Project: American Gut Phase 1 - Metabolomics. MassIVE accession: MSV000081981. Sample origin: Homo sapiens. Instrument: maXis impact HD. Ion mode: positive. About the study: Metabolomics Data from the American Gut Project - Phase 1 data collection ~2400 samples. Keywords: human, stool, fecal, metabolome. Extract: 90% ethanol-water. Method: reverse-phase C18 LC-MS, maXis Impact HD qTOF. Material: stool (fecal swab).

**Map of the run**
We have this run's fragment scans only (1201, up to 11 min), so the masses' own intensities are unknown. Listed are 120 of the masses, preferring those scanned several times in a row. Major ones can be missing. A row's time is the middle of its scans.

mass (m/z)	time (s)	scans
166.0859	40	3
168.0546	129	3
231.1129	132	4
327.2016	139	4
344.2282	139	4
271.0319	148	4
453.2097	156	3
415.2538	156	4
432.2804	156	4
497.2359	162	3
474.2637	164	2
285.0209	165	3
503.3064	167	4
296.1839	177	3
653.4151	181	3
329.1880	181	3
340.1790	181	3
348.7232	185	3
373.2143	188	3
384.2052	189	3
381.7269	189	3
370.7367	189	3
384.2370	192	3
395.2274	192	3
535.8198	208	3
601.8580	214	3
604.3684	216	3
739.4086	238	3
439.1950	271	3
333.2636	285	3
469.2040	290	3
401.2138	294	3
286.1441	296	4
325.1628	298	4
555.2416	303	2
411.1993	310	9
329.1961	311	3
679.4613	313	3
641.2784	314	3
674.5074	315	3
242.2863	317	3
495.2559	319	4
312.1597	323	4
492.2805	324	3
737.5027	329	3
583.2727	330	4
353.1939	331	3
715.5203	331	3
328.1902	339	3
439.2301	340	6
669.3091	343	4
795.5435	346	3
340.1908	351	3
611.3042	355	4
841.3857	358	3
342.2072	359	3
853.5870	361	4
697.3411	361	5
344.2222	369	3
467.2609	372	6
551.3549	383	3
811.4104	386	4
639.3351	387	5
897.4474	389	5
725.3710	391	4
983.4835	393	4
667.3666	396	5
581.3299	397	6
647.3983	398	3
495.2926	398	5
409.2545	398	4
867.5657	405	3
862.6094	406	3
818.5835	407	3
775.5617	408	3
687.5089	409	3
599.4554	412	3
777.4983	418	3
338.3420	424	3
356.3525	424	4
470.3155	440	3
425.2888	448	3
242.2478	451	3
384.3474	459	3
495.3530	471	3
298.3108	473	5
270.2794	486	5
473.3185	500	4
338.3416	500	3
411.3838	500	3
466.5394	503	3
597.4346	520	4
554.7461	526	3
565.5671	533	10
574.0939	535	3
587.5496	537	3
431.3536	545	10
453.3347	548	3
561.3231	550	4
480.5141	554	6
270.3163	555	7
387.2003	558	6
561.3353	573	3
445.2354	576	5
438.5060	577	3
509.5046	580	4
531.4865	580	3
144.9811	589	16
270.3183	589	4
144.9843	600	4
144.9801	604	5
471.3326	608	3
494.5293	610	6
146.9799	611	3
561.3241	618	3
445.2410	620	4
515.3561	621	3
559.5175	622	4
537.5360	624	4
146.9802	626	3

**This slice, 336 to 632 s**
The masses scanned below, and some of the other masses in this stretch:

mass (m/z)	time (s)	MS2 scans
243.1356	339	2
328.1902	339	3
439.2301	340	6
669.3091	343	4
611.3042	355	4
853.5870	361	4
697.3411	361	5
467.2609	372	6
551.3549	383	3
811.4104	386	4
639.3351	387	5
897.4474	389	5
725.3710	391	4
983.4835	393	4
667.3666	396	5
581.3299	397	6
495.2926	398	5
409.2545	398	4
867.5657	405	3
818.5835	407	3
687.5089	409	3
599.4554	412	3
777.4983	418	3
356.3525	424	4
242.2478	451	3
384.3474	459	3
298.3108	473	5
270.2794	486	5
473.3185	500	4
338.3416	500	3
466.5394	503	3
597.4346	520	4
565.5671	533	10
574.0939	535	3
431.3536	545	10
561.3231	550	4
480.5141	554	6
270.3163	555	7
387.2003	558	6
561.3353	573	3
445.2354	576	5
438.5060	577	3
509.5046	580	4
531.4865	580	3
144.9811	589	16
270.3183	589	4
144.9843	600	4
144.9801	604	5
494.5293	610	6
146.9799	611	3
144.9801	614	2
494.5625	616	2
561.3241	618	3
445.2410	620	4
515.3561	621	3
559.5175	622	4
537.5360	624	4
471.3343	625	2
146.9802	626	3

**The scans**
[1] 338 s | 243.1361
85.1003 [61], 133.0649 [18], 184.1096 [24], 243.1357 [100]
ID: Best ion formula, uncertain: C14H20NaO2+. (p = 0.60).
Peak assignments:
  243.1357 C14H20NaO2+ (precursor)
  133.0649 C9H9O+
  85.1003 C6H13+

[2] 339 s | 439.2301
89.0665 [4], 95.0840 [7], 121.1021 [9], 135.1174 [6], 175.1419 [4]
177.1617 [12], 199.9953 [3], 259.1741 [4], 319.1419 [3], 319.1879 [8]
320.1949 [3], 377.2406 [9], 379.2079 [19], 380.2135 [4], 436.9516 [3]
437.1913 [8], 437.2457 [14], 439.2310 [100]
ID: Best ion formula, uncertain: C21H36NaO8+.

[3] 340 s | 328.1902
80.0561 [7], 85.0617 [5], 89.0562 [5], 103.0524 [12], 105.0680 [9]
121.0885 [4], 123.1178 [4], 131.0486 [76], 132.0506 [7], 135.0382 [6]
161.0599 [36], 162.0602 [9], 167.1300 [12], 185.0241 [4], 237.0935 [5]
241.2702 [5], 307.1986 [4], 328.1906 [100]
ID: Ion formula C20H26NO3+; adduct and structure open. This scan alone may not settle the call. (p = 0.93).
Peak assignments:
  328.1906 C20H26NO3+ (precursor)
  161.0599 C10H9O2+
  131.0486 C9H7O+

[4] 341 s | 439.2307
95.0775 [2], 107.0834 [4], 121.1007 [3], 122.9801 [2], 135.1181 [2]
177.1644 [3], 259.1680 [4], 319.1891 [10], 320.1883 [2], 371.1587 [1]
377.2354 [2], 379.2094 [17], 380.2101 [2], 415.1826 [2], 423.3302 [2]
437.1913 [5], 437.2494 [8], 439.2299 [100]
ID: Best ion formula, uncertain: C21H36NaO8+. (p = 0.60).
Peak assignments:
  439.2299 C21H36NaO8+ (precursor)
  379.2094 C19H32NaO6+ (loss of C2H4O2)
  259.1680 C15H24NaO2+
  177.1644 C13H21+
  121.1007 C9H13+

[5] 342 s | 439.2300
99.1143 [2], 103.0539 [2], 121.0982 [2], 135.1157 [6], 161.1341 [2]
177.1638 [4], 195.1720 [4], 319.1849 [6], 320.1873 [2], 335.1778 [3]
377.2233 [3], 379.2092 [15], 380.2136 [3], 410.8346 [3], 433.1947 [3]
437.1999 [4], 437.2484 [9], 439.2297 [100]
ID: Best ion formula, uncertain: C21H36NaO8+.

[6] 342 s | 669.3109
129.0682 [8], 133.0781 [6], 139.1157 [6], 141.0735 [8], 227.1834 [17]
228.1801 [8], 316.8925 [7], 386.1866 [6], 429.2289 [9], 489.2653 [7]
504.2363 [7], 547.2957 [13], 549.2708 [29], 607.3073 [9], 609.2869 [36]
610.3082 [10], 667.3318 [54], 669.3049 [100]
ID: Best ion formula, uncertain: C31H50NaO14+. This scan alone may not settle the call.

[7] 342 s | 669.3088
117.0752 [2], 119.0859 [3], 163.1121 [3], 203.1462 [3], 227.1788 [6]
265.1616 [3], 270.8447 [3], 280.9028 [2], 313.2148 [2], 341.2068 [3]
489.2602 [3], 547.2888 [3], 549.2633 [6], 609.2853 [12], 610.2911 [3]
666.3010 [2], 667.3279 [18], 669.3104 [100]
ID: Best ion formula, uncertain: C31H50NaO14+. (p = 0.60).
Peak assignments:
  669.3104 C31H50NaO14+ (precursor)
  609.2853 C29H46NaO12+ (loss of C2H4O2)
  549.2633 C27H42NaO10+
  341.2068 C20H30NaO3+
  227.1788 C17H23+
  163.1121 C11H15O+
  119.0859 C9H11+

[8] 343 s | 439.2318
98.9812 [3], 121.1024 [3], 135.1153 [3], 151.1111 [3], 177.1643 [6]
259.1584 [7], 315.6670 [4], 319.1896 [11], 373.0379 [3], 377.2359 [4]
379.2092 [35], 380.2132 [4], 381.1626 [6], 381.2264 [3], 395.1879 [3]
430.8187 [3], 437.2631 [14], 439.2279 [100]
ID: Best ion formula, uncertain: C21H36NaO8+. This scan alone may not settle the call. (p = 0.83).
Peak assignments:
  439.2279 C21H36NaO8+ (precursor)
  381.2264 C21H33O6+
  379.2092 C19H32NaO6+ (loss of C2H4O2)
  319.1896 C19H27O4+
  177.1643 C13H21+
  151.1111 C10H15O+

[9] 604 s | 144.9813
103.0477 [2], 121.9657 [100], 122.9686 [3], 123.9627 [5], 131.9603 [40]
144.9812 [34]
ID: Likely inorganic or metal-containing ion. (p = 0.80)

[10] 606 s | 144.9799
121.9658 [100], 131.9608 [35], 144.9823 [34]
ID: Likely inorganic or metal-containing ion. (p = 0.80)

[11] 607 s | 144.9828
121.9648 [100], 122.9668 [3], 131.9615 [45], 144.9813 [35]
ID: Likely inorganic or metal-containing ion. (p = 0.80)

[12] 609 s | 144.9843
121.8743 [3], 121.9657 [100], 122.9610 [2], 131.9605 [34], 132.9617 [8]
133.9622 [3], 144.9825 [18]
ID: Likely inorganic or metal-containing ion. This scan alone may not settle the call. (p = 0.65)

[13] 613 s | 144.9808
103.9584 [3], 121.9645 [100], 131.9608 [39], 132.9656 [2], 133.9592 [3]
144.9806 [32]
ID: Likely inorganic or metal-containing ion. (p = 0.80)

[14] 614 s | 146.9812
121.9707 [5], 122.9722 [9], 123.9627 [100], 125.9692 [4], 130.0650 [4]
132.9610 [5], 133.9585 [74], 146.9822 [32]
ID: Likely inorganic or metal-containing ion. (p = 0.80)

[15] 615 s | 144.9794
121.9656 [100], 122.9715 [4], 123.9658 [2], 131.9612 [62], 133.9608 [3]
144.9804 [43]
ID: Likely inorganic or metal-containing ion. (p = 0.80)

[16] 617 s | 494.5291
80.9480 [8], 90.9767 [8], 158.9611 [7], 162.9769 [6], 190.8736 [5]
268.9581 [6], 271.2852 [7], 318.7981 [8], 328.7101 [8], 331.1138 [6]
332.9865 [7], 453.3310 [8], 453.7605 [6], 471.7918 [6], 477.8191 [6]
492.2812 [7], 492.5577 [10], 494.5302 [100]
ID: Likely inorganic or metal-containing ion. (p = 0.65)

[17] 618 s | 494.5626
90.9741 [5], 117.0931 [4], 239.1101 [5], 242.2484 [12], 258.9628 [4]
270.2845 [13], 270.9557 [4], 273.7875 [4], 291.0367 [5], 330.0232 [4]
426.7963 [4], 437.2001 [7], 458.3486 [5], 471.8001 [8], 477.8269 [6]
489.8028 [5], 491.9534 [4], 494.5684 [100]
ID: Best ion formula, uncertain: C34H72N+. This scan alone may not settle the call.

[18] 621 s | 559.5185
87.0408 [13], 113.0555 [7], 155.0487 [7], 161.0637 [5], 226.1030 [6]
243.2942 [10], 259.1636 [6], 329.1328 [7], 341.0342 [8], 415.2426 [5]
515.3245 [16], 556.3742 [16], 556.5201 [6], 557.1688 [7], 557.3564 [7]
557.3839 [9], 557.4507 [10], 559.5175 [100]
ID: Best ion formula, uncertain: C34H68N2NaO2+. Another ion of the same compound would help confirm this.

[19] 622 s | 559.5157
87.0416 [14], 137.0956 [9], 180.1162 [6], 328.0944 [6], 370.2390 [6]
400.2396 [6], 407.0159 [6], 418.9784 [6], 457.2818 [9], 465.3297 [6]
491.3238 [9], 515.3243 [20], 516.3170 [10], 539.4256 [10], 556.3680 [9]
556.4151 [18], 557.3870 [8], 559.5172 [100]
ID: Best ion formula, uncertain: C34H68N2NaO2+. Another ion of the same compound would help confirm this.

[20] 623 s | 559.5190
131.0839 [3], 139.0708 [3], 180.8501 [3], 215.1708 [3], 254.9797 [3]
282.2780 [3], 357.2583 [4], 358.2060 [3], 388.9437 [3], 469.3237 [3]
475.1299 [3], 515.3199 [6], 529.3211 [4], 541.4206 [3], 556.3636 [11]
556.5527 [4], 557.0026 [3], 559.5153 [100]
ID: Ion formula C34H68N2NaO2+; adduct and structure open. Another ion of the same compound would help confirm this.

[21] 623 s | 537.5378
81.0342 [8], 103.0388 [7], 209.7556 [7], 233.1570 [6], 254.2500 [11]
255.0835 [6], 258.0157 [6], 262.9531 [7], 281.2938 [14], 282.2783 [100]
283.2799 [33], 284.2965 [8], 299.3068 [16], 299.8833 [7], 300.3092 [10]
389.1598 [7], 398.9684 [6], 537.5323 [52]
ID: [M+H]+ of C34H68N2O2; a weak lead is N-[2-(hexadecanoylamino)ethyl]hexadecanamide, CCCCCCCCCCCCCCCC(=O)NCCNC(=O)CCCCCCCCCCCCCCC or something close to it. (p = 0.63). Class: Fatty Acyls. This scan alone may not settle the call.
Peak assignments:
  537.5323 C34H69N2O2+ (precursor)
  299.3068 C18H39N2O+
  282.2783 C18H36NO+
  281.2938 C18H37N2+
  81.0342 C5H5O+

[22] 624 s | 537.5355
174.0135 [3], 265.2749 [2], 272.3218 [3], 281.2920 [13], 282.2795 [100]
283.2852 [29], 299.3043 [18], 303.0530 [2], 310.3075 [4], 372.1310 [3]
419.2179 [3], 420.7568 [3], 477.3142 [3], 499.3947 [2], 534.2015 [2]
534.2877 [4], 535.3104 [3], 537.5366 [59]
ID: [M+H]+ of C34H68N2O2; a weak lead is N-[2-(hexadecanoylamino)ethyl]hexadecanamide, CCCCCCCCCCCCCCCC(=O)NCCNC(=O)CCCCCCCCCCCCCCC or something close to it. (p = 0.63). Class: Fatty Acyls. This scan alone may not settle the call.
Peak assignments:
  537.5366 C34H69N2O2+ (precursor)
  299.3043 C18H39N2O+
  282.2795 C18H36NO+

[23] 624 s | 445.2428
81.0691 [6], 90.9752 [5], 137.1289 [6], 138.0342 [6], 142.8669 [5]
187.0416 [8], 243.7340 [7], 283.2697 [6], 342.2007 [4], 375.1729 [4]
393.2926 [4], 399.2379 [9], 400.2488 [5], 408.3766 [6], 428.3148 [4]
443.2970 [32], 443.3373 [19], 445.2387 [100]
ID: Neutral losses: CH2O2 to 399.2379. Small ions: 81.0691 C6H9+.

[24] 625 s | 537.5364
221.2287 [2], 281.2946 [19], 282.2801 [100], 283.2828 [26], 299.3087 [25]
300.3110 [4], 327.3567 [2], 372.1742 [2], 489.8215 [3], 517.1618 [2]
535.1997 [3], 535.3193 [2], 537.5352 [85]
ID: [M+H]+ of C34H68N2O2; a weak lead is N-[2-(hexadecanoylamino)ethyl]hexadecanamide, CCCCCCCCCCCCCCCC(=O)NCCNC(=O)CCCCCCCCCCCCCCC or something close to it. (p = 0.63). Class: Fatty Acyls. This scan alone may not settle the call.
Peak assignments:
  537.5352 C34H69N2O2+ (precursor)
  282.2801 C18H36NO+
  281.2946 C18H37N2+

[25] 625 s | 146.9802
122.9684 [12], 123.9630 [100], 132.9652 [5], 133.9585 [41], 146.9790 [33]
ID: Likely inorganic or metal-containing ion. (p = 0.80)

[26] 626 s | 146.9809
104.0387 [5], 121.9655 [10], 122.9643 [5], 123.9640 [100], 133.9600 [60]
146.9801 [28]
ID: Likely inorganic or metal-containing ion. (p = 0.80)

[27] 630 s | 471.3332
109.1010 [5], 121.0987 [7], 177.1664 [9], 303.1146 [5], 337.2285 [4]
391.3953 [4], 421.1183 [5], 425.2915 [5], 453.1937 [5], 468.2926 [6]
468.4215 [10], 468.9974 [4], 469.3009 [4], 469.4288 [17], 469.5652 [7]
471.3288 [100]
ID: Neutral losses: C2H6O to 425.2915. Small ions: 109.1010 C8H13+.

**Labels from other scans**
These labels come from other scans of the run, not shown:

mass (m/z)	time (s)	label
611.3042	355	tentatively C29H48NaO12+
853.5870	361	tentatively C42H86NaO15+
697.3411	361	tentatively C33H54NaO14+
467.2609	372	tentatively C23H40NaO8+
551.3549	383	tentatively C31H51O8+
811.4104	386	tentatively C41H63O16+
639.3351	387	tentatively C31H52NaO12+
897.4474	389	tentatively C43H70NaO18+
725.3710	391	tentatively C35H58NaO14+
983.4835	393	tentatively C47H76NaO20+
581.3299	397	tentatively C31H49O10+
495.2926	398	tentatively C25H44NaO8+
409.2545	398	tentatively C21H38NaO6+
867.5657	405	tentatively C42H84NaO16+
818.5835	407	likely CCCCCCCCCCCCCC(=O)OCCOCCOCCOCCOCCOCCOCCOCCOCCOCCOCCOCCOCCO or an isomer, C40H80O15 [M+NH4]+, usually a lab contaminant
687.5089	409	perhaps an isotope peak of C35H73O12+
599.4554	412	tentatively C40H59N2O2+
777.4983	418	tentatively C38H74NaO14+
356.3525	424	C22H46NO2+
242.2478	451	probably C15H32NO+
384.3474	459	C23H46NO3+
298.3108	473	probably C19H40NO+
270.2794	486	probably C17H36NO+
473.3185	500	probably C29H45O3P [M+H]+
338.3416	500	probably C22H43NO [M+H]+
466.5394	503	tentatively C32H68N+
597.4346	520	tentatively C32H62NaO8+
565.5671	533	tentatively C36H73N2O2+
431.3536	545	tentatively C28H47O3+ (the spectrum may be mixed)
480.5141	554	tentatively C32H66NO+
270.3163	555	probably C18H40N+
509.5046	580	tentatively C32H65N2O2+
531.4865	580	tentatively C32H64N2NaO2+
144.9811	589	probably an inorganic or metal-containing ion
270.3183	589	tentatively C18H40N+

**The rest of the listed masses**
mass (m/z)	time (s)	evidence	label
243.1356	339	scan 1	tentatively C14H20NaO2+
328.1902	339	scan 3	probably C20H26NO3+
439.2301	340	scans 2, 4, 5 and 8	tentatively C21H36NaO8+
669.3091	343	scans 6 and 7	tentatively C31H50NaO14+
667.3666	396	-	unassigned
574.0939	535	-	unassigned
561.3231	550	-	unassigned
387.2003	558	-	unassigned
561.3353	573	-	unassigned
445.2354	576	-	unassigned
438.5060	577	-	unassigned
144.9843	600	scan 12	probably an inorganic or metal-containing ion
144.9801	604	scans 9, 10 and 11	probably an inorganic or metal-containing ion
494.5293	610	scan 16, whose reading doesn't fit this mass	unassigned
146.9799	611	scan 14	probably an inorganic or metal-containing ion
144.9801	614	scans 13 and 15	probably an inorganic or metal-containing ion
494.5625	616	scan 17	tentatively C34H72N+
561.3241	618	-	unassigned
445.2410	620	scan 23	unassigned
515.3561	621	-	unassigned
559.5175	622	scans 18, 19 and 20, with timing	probably [M+Na]+ of the molecule that gives 537.5360 (tentatively N-[2-(hexadecanoylamino)ethyl]hexadecanamide or an isomer), usually a lab contaminant
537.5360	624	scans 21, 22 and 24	tentatively N-[2-(hexadecanoylamino)ethyl]hexadecanamide or an isomer, C34H68N2O2 [M+H]+, usually a lab contaminant
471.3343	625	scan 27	unassigned
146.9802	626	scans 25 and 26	probably an inorganic or metal-containing ion

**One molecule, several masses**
- At 624 s, 2 masses probably come from one molecule, tentatively N-[2-(hexadecanoylamino)ethyl]hexadecanamide or an isomer (C34H68N2O2), usually a lab contaminant: 537.5360 [M+H]+ and 559.5175 [M+Na]+.